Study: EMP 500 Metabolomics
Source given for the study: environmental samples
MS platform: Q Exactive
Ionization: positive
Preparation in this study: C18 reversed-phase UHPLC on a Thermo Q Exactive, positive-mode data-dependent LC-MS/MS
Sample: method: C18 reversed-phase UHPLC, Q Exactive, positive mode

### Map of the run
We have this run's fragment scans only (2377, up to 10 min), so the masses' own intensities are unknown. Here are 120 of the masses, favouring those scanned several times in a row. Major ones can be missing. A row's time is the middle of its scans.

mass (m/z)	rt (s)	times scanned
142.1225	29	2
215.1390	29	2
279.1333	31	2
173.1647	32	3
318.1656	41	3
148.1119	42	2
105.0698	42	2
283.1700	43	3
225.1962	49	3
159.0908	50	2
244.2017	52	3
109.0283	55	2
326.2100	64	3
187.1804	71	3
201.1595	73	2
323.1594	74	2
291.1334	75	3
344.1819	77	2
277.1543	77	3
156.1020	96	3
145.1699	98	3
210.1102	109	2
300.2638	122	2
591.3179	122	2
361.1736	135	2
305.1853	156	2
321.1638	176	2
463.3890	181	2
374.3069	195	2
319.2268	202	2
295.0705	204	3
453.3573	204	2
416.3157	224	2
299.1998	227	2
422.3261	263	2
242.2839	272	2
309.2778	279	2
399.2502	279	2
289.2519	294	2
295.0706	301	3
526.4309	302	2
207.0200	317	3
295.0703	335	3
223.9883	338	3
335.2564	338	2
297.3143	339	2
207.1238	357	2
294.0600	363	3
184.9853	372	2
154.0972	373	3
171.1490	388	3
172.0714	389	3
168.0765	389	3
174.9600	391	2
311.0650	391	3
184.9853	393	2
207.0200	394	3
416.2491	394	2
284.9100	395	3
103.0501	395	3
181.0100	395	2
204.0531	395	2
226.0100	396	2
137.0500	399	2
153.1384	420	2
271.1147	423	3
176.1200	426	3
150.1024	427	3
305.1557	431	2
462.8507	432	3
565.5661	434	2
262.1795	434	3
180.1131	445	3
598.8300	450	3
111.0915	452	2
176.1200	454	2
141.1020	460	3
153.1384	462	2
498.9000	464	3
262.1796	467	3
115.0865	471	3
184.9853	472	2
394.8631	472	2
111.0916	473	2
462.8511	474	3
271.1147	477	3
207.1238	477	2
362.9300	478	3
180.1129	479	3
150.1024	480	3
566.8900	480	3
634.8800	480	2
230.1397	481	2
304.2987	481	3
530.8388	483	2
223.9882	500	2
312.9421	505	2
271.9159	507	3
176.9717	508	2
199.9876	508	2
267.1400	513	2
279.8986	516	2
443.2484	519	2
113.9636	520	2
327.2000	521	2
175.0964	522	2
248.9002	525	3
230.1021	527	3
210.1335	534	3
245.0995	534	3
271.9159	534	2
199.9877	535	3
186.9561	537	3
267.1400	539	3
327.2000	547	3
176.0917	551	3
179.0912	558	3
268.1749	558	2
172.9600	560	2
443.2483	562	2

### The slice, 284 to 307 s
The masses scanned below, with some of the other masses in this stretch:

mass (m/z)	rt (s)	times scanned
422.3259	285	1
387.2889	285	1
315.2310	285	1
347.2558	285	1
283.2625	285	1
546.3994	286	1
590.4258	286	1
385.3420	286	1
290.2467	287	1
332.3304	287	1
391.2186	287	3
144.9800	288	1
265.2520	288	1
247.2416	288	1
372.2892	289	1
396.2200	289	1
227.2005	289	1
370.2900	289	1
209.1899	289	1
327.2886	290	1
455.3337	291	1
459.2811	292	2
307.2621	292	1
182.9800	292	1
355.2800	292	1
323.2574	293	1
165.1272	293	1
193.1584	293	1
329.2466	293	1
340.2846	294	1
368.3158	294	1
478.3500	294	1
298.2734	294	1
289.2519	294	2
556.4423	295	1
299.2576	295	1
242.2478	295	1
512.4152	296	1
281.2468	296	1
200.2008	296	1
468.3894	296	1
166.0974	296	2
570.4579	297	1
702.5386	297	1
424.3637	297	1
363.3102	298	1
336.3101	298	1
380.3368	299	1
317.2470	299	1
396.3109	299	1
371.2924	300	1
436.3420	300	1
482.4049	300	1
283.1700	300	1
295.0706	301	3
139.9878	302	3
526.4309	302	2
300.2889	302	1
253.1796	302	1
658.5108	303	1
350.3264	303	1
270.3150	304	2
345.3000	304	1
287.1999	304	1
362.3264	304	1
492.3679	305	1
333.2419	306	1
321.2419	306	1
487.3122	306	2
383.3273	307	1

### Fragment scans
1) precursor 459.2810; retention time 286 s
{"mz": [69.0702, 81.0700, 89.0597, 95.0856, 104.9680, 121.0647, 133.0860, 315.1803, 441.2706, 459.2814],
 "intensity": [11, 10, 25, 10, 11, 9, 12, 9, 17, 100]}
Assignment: Likely decaethylene glycol, OCCOCCOCCOCCOCCOCCOCCOCCOCCOCCO (C20H42O11, [M+H]+). Likely class: Organooxygen compounds. A better scan would help confirm this.
Assigned peaks: 69.0702 = C5H9+; 81.0700 = C6H9+; 89.0597 = C4H9O2+; 95.0856 = C7H11+; 121.0647 = C8H9O+; 133.0860 = C6H13O3+; 441.2706 = C20H41O10+ (loss of H2O); 459.2814 = C20H43O11+ precursor
Ranked candidates for C20H42O11 [M+H]+: decaethylene glycol, OCCOCCOCCOCCOCCOCCOCCOCCOCCOCCO: 0.80; none of these: 0.20

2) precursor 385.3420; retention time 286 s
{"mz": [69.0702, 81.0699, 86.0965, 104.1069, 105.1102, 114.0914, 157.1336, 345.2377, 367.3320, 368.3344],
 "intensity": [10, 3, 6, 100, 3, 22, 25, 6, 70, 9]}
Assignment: Ion C22H45N2O3+, likely [M+H]+ of C22H44N2O3; structure open. Likely class: Carboxylic acids and derivatives.
Assigned peaks: 69.0702 = C5H9+; 86.0965 = C5H12N+; 104.1069 = C5H14NO+; 114.0914 = C6H12NO+; 157.1336 = C8H17N2O+; 367.3320 = C22H43N2O2+ (loss of H2O)

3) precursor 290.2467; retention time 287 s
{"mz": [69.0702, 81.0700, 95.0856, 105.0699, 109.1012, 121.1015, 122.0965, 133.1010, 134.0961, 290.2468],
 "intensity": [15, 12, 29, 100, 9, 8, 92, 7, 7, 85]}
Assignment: Ion C19H32NO+, likely [M+H]+ of C19H31NO; structure open. Likely class: Fatty Acyls.
Assigned peaks: 69.0702 = C5H9+; 81.0700 = C6H9+; 95.0856 = C7H11+; 105.0699 = C8H9+; 109.1012 = C8H13+; 121.1015 = C9H13+; 122.0965 = C8H12N+; 133.1010 = C10H13+; 134.0961 = C9H12N+; 290.2468 = C19H32NO+ precursor
Ranked candidates for C19H31NO [M+H]+: N-(2-phenylethyl)undecanamide, CCCCCCCCCCC(=O)NCCc1ccccc1 (in silico): 0.16; none of these: 0.84

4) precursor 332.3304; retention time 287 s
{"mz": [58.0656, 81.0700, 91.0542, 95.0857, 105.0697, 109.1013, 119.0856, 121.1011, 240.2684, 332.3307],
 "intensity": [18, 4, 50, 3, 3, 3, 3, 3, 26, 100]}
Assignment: Likely Benzyl-dimethyl-tetradecylammonium, CCCCCCCCCCCCCC[N+](C)(C)Cc1ccccc1 or a close isomer (C23H42N, [M]+). Likely class: Benzene and substituted derivatives.
Assigned peaks: 58.0656 = C3H8N+; 81.0700 = C6H9+; 91.0542 = C7H7+; 95.0857 = C7H11+; 105.0697 = C8H9+; 109.1013 = C8H13+; 119.0856 = C9H11+; 121.1011 = C9H13+; 240.2684 = C16H34N+ (loss of C7H8); 332.3307 = C23H42N+ precursor

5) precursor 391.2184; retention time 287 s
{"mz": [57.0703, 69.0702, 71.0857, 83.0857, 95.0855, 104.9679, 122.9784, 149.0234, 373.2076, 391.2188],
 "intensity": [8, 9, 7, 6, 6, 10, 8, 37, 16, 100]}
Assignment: Precursor loses H2O to 373.2076. By mass alone: 95.0855 C7H11+, 83.0857 C6H11+, 71.0857 C5H11+, 69.0702 C5H9+, 57.0703 C4H9+.

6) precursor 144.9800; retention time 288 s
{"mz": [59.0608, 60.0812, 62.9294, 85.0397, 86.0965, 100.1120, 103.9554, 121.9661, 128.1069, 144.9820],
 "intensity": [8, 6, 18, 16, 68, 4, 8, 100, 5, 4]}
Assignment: No confident match or formula.

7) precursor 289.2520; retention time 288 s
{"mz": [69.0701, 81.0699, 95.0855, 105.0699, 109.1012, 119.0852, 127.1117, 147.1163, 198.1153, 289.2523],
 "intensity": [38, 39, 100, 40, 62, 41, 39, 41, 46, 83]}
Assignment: Composition C20H33O+; not identified further.
Assigned peaks: 69.0701 = C5H9+; 81.0699 = C6H9+; 95.0855 = C7H11+; 105.0699 = C8H9+; 109.1012 = C8H13+; 119.0852 = C9H11+; 127.1117 = C8H15O+; 147.1163 = C11H15+; 289.2523 = C20H33O+ precursor

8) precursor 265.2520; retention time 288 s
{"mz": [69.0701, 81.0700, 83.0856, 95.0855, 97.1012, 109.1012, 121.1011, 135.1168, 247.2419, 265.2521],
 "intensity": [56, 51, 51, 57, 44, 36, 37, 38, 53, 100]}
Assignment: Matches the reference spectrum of FA 18:1: C18H34O2, ion [M+H-H2O]+.
Assigned peaks: 69.0701 = C5H9+; 81.0700 = C6H9+; 83.0856 = C6H11+; 95.0855 = C7H11+; 97.1012 = C7H13+; 109.1012 = C8H13+; 121.1011 = C9H13+; 135.1168 = C10H15+; 247.2419 = C18H31+ (loss of H2O); 265.2521 = C18H33O+ precursor

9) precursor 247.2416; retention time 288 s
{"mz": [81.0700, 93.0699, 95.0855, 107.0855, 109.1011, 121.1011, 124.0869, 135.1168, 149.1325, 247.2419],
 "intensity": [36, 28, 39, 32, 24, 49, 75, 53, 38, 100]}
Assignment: Appears at about the same time as scan 8, and the two masses fit one molecule, C18H34O2, as [M+H-H2O]+ there and [M+H-2H2O]+ here. That would make the ion C18H31+.
Assigned peaks: 81.0700 = C6H9+; 93.0699 = C7H9+; 95.0855 = C7H11+; 107.0855 = C8H11+; 109.1011 = C8H13+; 121.1011 = C9H13+; 135.1168 = C10H15+; 149.1325 = C11H17+ (loss of C7H14); 247.2419 = C18H31+ precursor

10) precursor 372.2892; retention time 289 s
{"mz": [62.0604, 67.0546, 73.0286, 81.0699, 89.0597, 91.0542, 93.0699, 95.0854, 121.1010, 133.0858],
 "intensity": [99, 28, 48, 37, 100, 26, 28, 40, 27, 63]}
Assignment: Lipid: NAE 22:6 (C24H37NO2, [M+H]+).
Assigned peaks: 62.0604 = C2H8NO+; 67.0546 = C5H7+; 73.0286 = C3H5O2+; 81.0699 = C6H9+; 91.0542 = C7H7+; 93.0699 = C7H9+; 95.0854 = C7H11+; 121.1010 = C9H13+

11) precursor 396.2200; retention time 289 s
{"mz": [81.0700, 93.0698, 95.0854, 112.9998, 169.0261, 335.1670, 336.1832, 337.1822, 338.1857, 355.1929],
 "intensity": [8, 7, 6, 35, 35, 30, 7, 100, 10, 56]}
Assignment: By mass alone: 95.0854 C7H11+, 93.0698 C7H9+, 81.0700 C6H9+.

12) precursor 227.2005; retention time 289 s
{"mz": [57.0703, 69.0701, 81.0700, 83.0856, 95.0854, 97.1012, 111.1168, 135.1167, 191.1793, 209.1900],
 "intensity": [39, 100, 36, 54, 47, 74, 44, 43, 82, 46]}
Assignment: Composition C14H27O2+; not identified further.
Assigned peaks: 57.0703 = C4H9+; 69.0701 = C5H9+; 81.0700 = C6H9+; 83.0856 = C6H11+; 95.0854 = C7H11+; 97.1012 = C7H13+; 111.1168 = C8H15+; 191.1793 = C14H23+ (loss of 2 H2O); 209.1900 = C14H25O+ (loss of H2O)

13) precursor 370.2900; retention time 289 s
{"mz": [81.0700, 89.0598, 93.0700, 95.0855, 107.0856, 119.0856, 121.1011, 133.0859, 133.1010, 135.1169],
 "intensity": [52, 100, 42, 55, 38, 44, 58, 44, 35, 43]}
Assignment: By mass alone: 135.1169 C10H15+, 133.1010 C10H13+, 133.0859 C6H13O3+, 121.1011 C9H13+, 119.0856 C9H11+, 107.0856 C8H11+, 95.0855 C7H11+, 93.0700 C7H9+, 89.0598 C4H9O2+, 81.0700 C6H9+.

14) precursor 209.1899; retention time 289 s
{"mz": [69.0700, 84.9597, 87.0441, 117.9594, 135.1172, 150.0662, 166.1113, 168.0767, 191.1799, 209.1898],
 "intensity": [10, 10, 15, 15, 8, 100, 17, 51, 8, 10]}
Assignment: Ion C14H25O+, likely [M+H]+ of C14H24O; structure open. Some main peaks are unassigned, so the spectrum may be mixed.

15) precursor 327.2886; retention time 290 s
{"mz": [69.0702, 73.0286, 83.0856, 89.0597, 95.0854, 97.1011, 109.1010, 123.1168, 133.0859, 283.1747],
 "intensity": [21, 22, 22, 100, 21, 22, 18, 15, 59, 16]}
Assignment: A weak lead: FA 20:1;O, C20H38O3, [M+H]+.
Assigned peaks: 69.0702 = C5H9+; 73.0286 = C3H5O2+; 83.0856 = C6H11+; 95.0854 = C7H11+; 97.1011 = C7H13+; 109.1010 = C8H13+; 123.1168 = C9H15+

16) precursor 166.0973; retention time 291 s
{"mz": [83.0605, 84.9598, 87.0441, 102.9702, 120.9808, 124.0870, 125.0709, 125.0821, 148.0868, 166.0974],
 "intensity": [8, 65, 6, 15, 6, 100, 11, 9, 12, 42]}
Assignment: Best ion formula, uncertain: C8H12N3O+.
Assigned peaks: 83.0605 = C4H7N2+ (loss of C4H5NO); 124.0870 = C6H10N3+ (loss of C2H2O); 125.0709 = C6H9N2O+ (loss of C2H3N); 148.0868 = C8H10N3+ (loss of H2O); 166.0974 = C8H12N3O+ precursor
Ranked candidates for C8H11N3O [M+H]+: N-(4,6-dimethylpyrimidin-2-yl)acetamide, CC(=O)Nc1nc(C)cc(C)n1: 0.04; 1-(4,6-dimethyl-1,3,5-triazin-2-yl)propan-2-one, CC(=O)Cc1nc(C)nc(C)n1: 0.03; N-(2,6-dimethylpyrimidin-4-yl)acetamide, CC(=O)Nc1cc(C)nc(C)n1 (in silico): 0.03; none of these: 0.90

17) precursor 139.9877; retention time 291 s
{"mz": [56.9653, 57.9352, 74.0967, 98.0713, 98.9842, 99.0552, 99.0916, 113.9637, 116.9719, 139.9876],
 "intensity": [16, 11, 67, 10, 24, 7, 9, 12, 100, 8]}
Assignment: Reads as inorganic or metal-containing ion. A better scan would help confirm this.

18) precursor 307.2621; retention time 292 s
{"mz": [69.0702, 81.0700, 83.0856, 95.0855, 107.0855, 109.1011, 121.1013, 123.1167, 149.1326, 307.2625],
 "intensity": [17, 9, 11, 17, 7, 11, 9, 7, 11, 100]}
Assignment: Composition C20H35O2+; not identified further.
Assigned peaks: 69.0702 = C5H9+; 81.0700 = C6H9+; 83.0856 = C6H11+; 95.0855 = C7H11+; 107.0855 = C8H11+; 109.1011 = C8H13+; 121.1013 = C9H13+; 123.1167 = C9H15+; 149.1326 = C11H17+; 307.2625 = C20H35O2+ precursor

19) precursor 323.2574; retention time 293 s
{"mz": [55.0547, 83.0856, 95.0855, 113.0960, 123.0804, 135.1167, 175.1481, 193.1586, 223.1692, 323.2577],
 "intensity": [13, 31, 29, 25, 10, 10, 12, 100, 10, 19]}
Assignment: Composition C20H35O3+; not identified further.
Assigned peaks: 55.0547 = C4H7+; 83.0856 = C6H11+; 95.0855 = C7H11+; 113.0960 = C7H13O+; 123.0804 = C8H11O+; 135.1167 = C10H15+; 175.1481 = C13H19+; 193.1586 = C13H21O+; 223.1692 = C14H23O2+; 323.2577 = C20H35O3+ precursor

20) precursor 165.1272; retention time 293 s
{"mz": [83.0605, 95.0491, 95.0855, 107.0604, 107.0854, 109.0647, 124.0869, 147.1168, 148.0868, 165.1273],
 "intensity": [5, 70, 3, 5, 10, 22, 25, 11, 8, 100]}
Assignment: Composition C11H17O+; not identified further.
Assigned peaks: 95.0491 = C6H7O+ (loss of C5H10); 95.0855 = C7H11+ (loss of C4H6O); 107.0854 = C8H11+ (loss of C3H6O); 109.0647 = C7H9O+ (loss of C4H8); 147.1168 = C11H15+ (loss of H2O); 165.1273 = C11H17O+ precursor

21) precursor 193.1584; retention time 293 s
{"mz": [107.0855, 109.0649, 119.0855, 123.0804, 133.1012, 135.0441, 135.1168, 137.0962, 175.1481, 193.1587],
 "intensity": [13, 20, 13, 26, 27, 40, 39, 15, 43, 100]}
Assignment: Composition C13H21O+; not identified further. Likely class: Prenol lipids.
Assigned peaks: 107.0855 = C8H11+ (loss of C5H10O); 109.0649 = C7H9O+ (loss of C6H12); 119.0855 = C9H11+ (loss of C4H10O); 123.0804 = C8H11O+ (loss of C5H10); 133.1012 = C10H13+ (loss of C3H8O); 135.1168 = C10H15+ (loss of C3H6O); 137.0962 = C9H13O+ (loss of C4H8); 175.1481 = C13H19+ (loss of H2O); 193.1587 = C13H21O+ precursor

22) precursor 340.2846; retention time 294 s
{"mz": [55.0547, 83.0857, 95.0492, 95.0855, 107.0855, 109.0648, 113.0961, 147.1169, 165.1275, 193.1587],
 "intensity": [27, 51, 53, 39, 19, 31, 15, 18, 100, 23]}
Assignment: Ion C20H38NO3+, likely [M+NH4]+ of C20H34O3; structure open.
Assigned peaks: 55.0547 = C4H7+; 83.0857 = C6H11+; 95.0492 = C6H7O+; 95.0855 = C7H11+; 107.0855 = C8H11+; 109.0648 = C7H9O+; 113.0961 = C7H13O+; 147.1169 = C11H15+; 165.1275 = C11H17O+; 193.1587 = C13H21O+

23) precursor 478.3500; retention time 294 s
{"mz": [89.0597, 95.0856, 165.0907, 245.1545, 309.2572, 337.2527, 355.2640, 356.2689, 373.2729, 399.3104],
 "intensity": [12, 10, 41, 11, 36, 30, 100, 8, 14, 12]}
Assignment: Composition C28H48NO5+; not identified further. Some main peaks are unassigned, so the spectrum may be mixed.

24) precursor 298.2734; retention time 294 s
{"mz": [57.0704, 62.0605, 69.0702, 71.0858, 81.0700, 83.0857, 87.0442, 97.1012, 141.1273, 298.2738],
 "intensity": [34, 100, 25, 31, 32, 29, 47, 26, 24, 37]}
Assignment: NAE 16:1, C18H35NO2, [M+H]+; N-acylethanolamine by its class-specific fragments.
Assigned peaks: 57.0704 = C4H9+; 62.0605 = C2H8NO+; 69.0702 = C5H9+; 71.0858 = C5H11+; 81.0700 = C6H9+; 83.0857 = C6H11+; 87.0442 = C4H7O2+; 97.1012 = C7H13+; 141.1273 = C9H17O+; 298.2738 = C18H36NO2+ precursor

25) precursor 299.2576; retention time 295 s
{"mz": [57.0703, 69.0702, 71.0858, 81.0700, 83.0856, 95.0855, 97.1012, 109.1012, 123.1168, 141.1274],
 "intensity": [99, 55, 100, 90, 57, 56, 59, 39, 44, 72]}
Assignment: Composition C18H35O3+; not identified further. Likely class: Fatty Acyls.
Assigned peaks: 57.0703 = C4H9+; 69.0702 = C5H9+; 71.0858 = C5H11+; 81.0700 = C6H9+; 83.0856 = C6H11+; 95.0855 = C7H11+; 97.1012 = C7H13+; 109.1012 = C8H13+; 123.1168 = C9H15+; 141.1274 = C9H17O+

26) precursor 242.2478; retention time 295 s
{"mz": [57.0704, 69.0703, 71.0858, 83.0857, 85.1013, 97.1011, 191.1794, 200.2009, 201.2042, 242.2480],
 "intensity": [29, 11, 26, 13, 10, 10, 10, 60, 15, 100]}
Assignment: Ion C15H32NO+, likely [M+H]+ of C15H31NO; structure open.
Assigned peaks: 57.0704 = C4H9+; 69.0703 = C5H9+; 71.0858 = C5H11+; 83.0857 = C6H11+; 85.1013 = C6H13+; 97.1011 = C7H13+; 200.2009 = C12H26NO+ (loss of C3H6); 242.2480 = C15H32NO+ precursor

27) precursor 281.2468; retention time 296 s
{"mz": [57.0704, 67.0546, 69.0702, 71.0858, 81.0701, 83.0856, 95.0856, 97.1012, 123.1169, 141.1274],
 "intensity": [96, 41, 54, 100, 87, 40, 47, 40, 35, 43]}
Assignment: Comes out with scan 24, and together they fit one molecule, C18H35NO2, as [M+H]+ there and [M+H-NH3]+ here. So this ion is probably C18H33O2+.
Assigned peaks: 57.0704 = C4H9+; 67.0546 = C5H7+; 69.0702 = C5H9+; 71.0858 = C5H11+; 81.0701 = C6H9+; 83.0856 = C6H11+; 95.0856 = C7H11+; 97.1012 = C7H13+; 123.1169 = C9H15+; 141.1274 = C9H17O+

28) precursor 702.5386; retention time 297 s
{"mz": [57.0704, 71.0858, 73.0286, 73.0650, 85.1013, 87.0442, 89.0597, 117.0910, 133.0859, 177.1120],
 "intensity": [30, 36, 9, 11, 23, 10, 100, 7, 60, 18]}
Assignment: Ion C35H76NO12+, likely [M+NH4]+ of C35H72O12; structure open. Likely class: Organooxygen compounds.
Assigned peaks: 57.0704 = C4H9+; 71.0858 = C5H11+; 73.0286 = C3H5O2+; 73.0650 = C4H9O+; 85.1013 = C6H13+; 87.0442 = C4H7O2+; 89.0597 = C4H9O2+; 117.0910 = C6H13O2+; 133.0859 = C6H13O3+; 177.1120 = C8H17O4+

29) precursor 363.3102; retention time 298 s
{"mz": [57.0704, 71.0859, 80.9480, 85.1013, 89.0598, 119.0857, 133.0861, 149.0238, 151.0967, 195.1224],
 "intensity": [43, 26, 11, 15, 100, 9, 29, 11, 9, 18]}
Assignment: C20H42O5, [M+H]+: 3,6,9,12-Tetraoxatetracosan-1-ol or an isomer (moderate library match). CCCCCCCCCCCCOCCOCCOCCOCCO Branching and double-bond position are not determined by this spectrum.
Assigned peaks: 57.0704 = C4H9+; 71.0859 = C5H11+; 85.1013 = C6H13+; 151.0967 = C6H15O4+; 195.1224 = C8H19O5+

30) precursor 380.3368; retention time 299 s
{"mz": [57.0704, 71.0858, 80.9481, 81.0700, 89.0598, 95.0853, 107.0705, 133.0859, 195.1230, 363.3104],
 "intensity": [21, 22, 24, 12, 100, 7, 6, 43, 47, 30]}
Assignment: Comes out with scan 29, and together they fit one molecule, C20H42O5, as [M+H]+ there and [M+NH4]+ here. Likely 3,6,9,12-Tetraoxatetracosan-1-ol, CCCCCCCCCCCCOCCOCCOCCOCCO or a close isomer (C20H42O5, [M+NH4]+). Likely class: Organooxygen compounds.
Assigned peaks: 57.0704 = C4H9+; 71.0858 = C5H11+; 81.0700 = C6H9+; 95.0853 = C7H11+; 107.0705 = C4H11O3+; 195.1230 = C8H19O5+; 363.3104 = C20H43O5+ (loss of NH3)

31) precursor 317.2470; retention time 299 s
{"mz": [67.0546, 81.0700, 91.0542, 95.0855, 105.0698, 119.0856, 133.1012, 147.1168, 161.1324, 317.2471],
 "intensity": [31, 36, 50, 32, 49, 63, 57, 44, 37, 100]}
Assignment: Composition C21H33O2+; not identified further.
Assigned peaks: 67.0546 = C5H7+; 81.0700 = C6H9+; 91.0542 = C7H7+; 95.0855 = C7H11+; 105.0698 = C8H9+; 119.0856 = C9H11+; 133.1012 = C10H13+; 147.1168 = C11H15+; 161.1324 = C12H17+; 317.2471 = C21H33O2+ precursor

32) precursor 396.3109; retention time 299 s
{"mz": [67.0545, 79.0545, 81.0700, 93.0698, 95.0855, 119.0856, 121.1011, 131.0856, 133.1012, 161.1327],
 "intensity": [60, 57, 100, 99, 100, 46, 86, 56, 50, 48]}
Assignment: Composition C23H42NO4+; not identified further.
Assigned peaks: 67.0545 = C5H7+; 79.0545 = C6H7+; 81.0700 = C6H9+; 93.0698 = C7H9+; 95.0855 = C7H11+; 119.0856 = C9H11+; 121.1011 = C9H13+; 131.0856 = C10H11+; 133.1012 = C10H13+; 161.1327 = C12H17+

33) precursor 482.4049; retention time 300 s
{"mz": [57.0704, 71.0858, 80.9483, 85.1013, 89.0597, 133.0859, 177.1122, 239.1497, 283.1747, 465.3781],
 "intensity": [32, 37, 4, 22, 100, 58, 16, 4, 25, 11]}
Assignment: Ion C25H56NO7+, likely [M+NH4]+ of C25H52O7; structure open. Likely class: Organooxygen compounds.
Assigned peaks: 57.0704 = C4H9+; 71.0858 = C5H11+; 85.1013 = C6H13+; 283.1747 = C12H27O7+; 465.3781 = C25H53O7+ (loss of NH3)

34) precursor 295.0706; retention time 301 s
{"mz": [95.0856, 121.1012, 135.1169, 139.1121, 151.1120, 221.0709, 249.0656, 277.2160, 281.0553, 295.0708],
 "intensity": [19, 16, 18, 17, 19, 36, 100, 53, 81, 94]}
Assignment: Precursor loses CH2O2 to 249.0656, C2H2O3 to 221.0709.

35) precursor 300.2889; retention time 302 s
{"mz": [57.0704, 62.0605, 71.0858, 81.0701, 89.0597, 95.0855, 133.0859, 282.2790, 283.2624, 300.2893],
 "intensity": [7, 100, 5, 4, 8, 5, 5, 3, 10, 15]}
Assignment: Neutral formula C18H37NO2 ([M+H]+); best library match Palmitoylethanolamide, SMILES CCCCCCCCCCCCCCCC(=O)NCCO. Chain, branch and double-bond positions are not determined.
Assigned peaks: 57.0704 = C4H9+; 62.0605 = C2H8NO+; 71.0858 = C5H11+; 81.0701 = C6H9+; 95.0855 = C7H11+; 282.2790 = C18H36NO+ (loss of H2O); 283.2624 = C18H35O2+ (loss of NH3); 300.2893 = C18H38NO2+ precursor

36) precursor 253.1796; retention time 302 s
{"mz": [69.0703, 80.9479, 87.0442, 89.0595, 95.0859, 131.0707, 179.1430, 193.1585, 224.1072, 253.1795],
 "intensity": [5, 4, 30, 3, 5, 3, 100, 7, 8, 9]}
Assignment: Ion C15H25O3+, likely [M+H]+ of C15H24O3; structure open.
Assigned peaks: 69.0703 = C5H9+; 87.0442 = C4H7O2+; 95.0859 = C7H11+; 179.1430 = C12H19O+ (loss of C3H6O2); 193.1585 = C13H21O+ (loss of C2H4O2); 253.1795 = C15H25O3+ precursor
Ranked candidates for C15H24O3 [M+H]+: methyl 3-(5-heptylfuran-2-yl)propanoate, CCCCCCCc1ccc(CCC(=O)OC)o1: 0.15; methyl 3-(3,4-dimethyl-5-pentylfuran-2-yl)propanoate, CCCCCc1oc(CCC(=O)OC)c(C)c1C: 0.13; CCC(=O)OCC12COC(C)C(C1)C(C)=CC2C: 0.05; none of these: 0.67

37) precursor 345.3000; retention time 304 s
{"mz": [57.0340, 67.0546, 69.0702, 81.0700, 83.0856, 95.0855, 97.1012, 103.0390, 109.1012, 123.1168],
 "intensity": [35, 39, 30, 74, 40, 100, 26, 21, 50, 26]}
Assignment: Ion C20H41O4+, likely [M+H]+ of C20H40O4; structure open. Likely class: Glycerolipids.
Assigned peaks: 57.0340 = C3H5O+; 67.0546 = C5H7+; 69.0702 = C5H9+; 81.0700 = C6H9+; 83.0856 = C6H11+; 95.0855 = C7H11+; 97.1012 = C7H13+; 103.0390 = C4H7O3+; 109.1012 = C8H13+; 123.1168 = C9H15+
Ranked candidates for C20H40O4 [M+H]+: 3-[(Z)-2-methoxyhexadec-4-enoxy]propane-1,2-diol, CCCCCCCCCCCC=CCC(COCC(O)CO)OC: 0.24; none of these: 0.76

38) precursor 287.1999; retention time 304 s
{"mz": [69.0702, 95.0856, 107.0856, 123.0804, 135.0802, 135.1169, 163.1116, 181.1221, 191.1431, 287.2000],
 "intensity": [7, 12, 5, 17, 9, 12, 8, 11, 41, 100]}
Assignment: Composition C19H27O2+; not identified further. Possibly formed in the source.
Assigned peaks: 69.0702 = C5H9+; 95.0856 = C7H11+; 107.0856 = C8H11+; 123.0804 = C8H11O+; 135.0802 = C9H11O+; 135.1169 = C10H15+; 163.1116 = C11H15O+; 181.1221 = C11H17O2+; 191.1431 = C13H19O+ (loss of C6H8O); 287.2000 = C19H27O2+ precursor

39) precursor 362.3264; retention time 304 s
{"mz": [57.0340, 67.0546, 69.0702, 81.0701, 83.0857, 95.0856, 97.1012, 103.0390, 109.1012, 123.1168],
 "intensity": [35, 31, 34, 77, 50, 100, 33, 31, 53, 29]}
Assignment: Elutes with scan 37, and the two masses fit one molecule, C20H40O4, as [M+H]+ there and [M+NH4]+ here. That would make the ion C20H44NO4+.
Assigned peaks: 57.0340 = C3H5O+; 67.0546 = C5H7+; 69.0702 = C5H9+; 81.0701 = C6H9+; 83.0857 = C6H11+; 95.0856 = C7H11+; 97.1012 = C7H13+; 103.0390 = C4H7O3+; 109.1012 = C8H13+; 123.1168 = C9H15+

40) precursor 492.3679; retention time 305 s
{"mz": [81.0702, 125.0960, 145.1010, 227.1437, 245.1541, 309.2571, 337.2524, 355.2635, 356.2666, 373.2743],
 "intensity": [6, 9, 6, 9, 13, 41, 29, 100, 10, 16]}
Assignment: Ion C29H50NO5+, likely [M+NH4]+ of C29H46O5; structure open. Some main peaks are unassigned, so the spectrum may be mixed.

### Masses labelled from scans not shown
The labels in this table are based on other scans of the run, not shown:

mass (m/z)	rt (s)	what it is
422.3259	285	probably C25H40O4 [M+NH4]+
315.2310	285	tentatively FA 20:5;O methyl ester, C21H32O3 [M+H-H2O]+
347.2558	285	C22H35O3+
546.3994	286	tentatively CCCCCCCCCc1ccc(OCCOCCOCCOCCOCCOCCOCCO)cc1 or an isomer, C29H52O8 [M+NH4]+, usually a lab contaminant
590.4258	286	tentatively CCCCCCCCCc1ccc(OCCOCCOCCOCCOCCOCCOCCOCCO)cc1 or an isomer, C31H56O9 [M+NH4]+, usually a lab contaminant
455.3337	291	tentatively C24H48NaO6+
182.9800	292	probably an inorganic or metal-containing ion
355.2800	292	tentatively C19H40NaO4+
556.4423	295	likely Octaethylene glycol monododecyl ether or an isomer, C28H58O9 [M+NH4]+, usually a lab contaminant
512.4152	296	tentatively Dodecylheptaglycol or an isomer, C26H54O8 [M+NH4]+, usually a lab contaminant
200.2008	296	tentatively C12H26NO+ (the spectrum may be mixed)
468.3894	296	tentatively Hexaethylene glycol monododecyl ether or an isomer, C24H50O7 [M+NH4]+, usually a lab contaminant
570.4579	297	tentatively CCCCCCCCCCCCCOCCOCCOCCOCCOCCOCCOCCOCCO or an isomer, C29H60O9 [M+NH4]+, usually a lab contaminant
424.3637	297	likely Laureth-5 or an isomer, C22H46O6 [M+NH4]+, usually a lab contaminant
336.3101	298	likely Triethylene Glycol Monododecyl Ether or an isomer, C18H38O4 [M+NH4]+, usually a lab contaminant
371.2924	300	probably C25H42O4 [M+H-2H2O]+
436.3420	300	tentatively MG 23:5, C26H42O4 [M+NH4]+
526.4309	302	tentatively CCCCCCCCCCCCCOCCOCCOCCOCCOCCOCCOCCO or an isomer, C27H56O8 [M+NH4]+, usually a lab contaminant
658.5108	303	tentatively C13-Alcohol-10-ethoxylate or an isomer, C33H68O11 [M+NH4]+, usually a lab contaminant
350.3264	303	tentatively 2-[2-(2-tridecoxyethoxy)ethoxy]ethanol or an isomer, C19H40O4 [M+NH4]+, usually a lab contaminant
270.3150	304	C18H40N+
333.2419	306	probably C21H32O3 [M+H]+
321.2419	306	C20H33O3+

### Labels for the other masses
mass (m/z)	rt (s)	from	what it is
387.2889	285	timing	probably [M+H-H2O]+ of the molecule that gives 422.3259 (C25H40O4)
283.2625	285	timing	probably [M+H]+ of the molecule that gives 265.2520 (putatively FA 18:1)
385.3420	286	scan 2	probably C22H44N2O3 [M+H]+
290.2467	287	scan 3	probably C19H31NO [M+H]+
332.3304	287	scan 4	likely Benzyl-dimethyl-tetradecylammonium or an isomer, C23H42N [M]+, usually a lab contaminant
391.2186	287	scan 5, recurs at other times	unknown (perhaps background, or a peak's tail)
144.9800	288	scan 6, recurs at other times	unknown (perhaps background, or a peak's tail)
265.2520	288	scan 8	putatively FA 18:1, C18H34O2 [M+H-H2O]+
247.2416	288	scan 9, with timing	probably [M+H-2H2O]+ of the molecule that gives 265.2520 (putatively FA 18:1)
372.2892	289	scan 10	NAE 22:6, C24H37NO2 [M+H]+
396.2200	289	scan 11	unknown
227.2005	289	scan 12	C14H27O2+
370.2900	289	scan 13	unknown
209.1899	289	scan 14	probably C14H24O [M+H]+ (the spectrum may be mixed)
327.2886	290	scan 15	tentatively FA 20:1;O, C20H38O3 [M+H]+
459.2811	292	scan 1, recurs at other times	likely decaethylene glycol, C20H42O11 [M+H]+, usually a lab contaminant (perhaps background, or a peak's tail)
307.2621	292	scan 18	C20H35O2+
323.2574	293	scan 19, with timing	probably [M+H]+ of the molecule that gives 340.2846 (C20H34O3)
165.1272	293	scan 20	C11H17O+
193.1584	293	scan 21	C13H21O+
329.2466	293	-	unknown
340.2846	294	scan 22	probably C20H34O3 [M+NH4]+
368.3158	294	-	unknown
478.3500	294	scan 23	probably C28H48NO5+ (the spectrum may be mixed)
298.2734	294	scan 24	NAE 16:1, C18H35NO2 [M+H]+
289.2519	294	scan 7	C20H33O+
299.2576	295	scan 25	C18H35O3+
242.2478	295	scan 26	probably C15H31NO [M+H]+
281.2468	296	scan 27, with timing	probably [M+H-NH3]+ of the molecule that gives 298.2734 (NAE 16:1)
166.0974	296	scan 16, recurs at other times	tentatively C8H12N3O+ (perhaps background, or a peak's tail)
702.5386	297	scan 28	probably C35H72O12 [M+NH4]+
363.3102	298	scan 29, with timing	probably [M+H]+ of the molecule that gives 380.3368 (likely 3,6,9,12-Tetraoxatetracosan-1-ol or an isomer), usually a lab contaminant
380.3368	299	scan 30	likely 3,6,9,12-Tetraoxatetracosan-1-ol or an isomer, C20H42O5 [M+NH4]+, usually a lab contaminant
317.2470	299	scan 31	C21H33O2+
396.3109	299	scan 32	C23H42NO4+
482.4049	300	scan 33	probably C25H52O7 [M+NH4]+, in a PEG-type series, so probably a contaminant
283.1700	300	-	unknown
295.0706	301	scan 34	unknown
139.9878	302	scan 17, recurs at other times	probably an inorganic or metal-containing ion (perhaps background, or a peak's tail)
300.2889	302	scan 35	putatively Palmitoylethanolamide or an isomer, C18H37NO2 [M+H]+
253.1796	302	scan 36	probably C15H24O3 [M+H]+
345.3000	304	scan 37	probably C20H40O4 [M+H]+
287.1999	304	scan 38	C19H27O2+
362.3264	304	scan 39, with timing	probably [M+NH4]+ of the molecule that gives 345.3000 (C20H40O4)
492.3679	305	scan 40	probably C29H46O5 [M+NH4]+ (the spectrum may be mixed)
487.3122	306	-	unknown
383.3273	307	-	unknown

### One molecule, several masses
- At 285 s, 2 masses probably come from one molecule, C25H40O4: 422.3259 [M+NH4]+ and 387.2889 [M+H-H2O]+.
- At 288 s, 3 masses probably come from one molecule, putatively FA 18:1 (C18H34O2): 265.2520 [M+H-H2O]+, 283.2625 [M+H]+ and 247.2416 [M+H-2H2O]+.
- At 294 s, 2 masses probably come from one molecule, C20H34O3: 340.2846 [M+NH4]+ and 323.2574 [M+H]+.
- At 294 s, 2 masses probably come from one molecule, NAE 16:1 (C18H35NO2): 298.2734 [M+H]+ and 281.2468 [M+H-NH3]+.
- At 299 s, 2 masses probably come from one molecule, likely 3,6,9,12-Tetraoxatetracosan-1-ol or an isomer (C20H42O5), usually a lab contaminant: 380.3368 [M+NH4]+ and 363.3102 [M+H]+.
- At 304 s, 2 masses probably come from one molecule, C20H40O4: 345.3000 [M+H]+ and 362.3264 [M+NH4]+.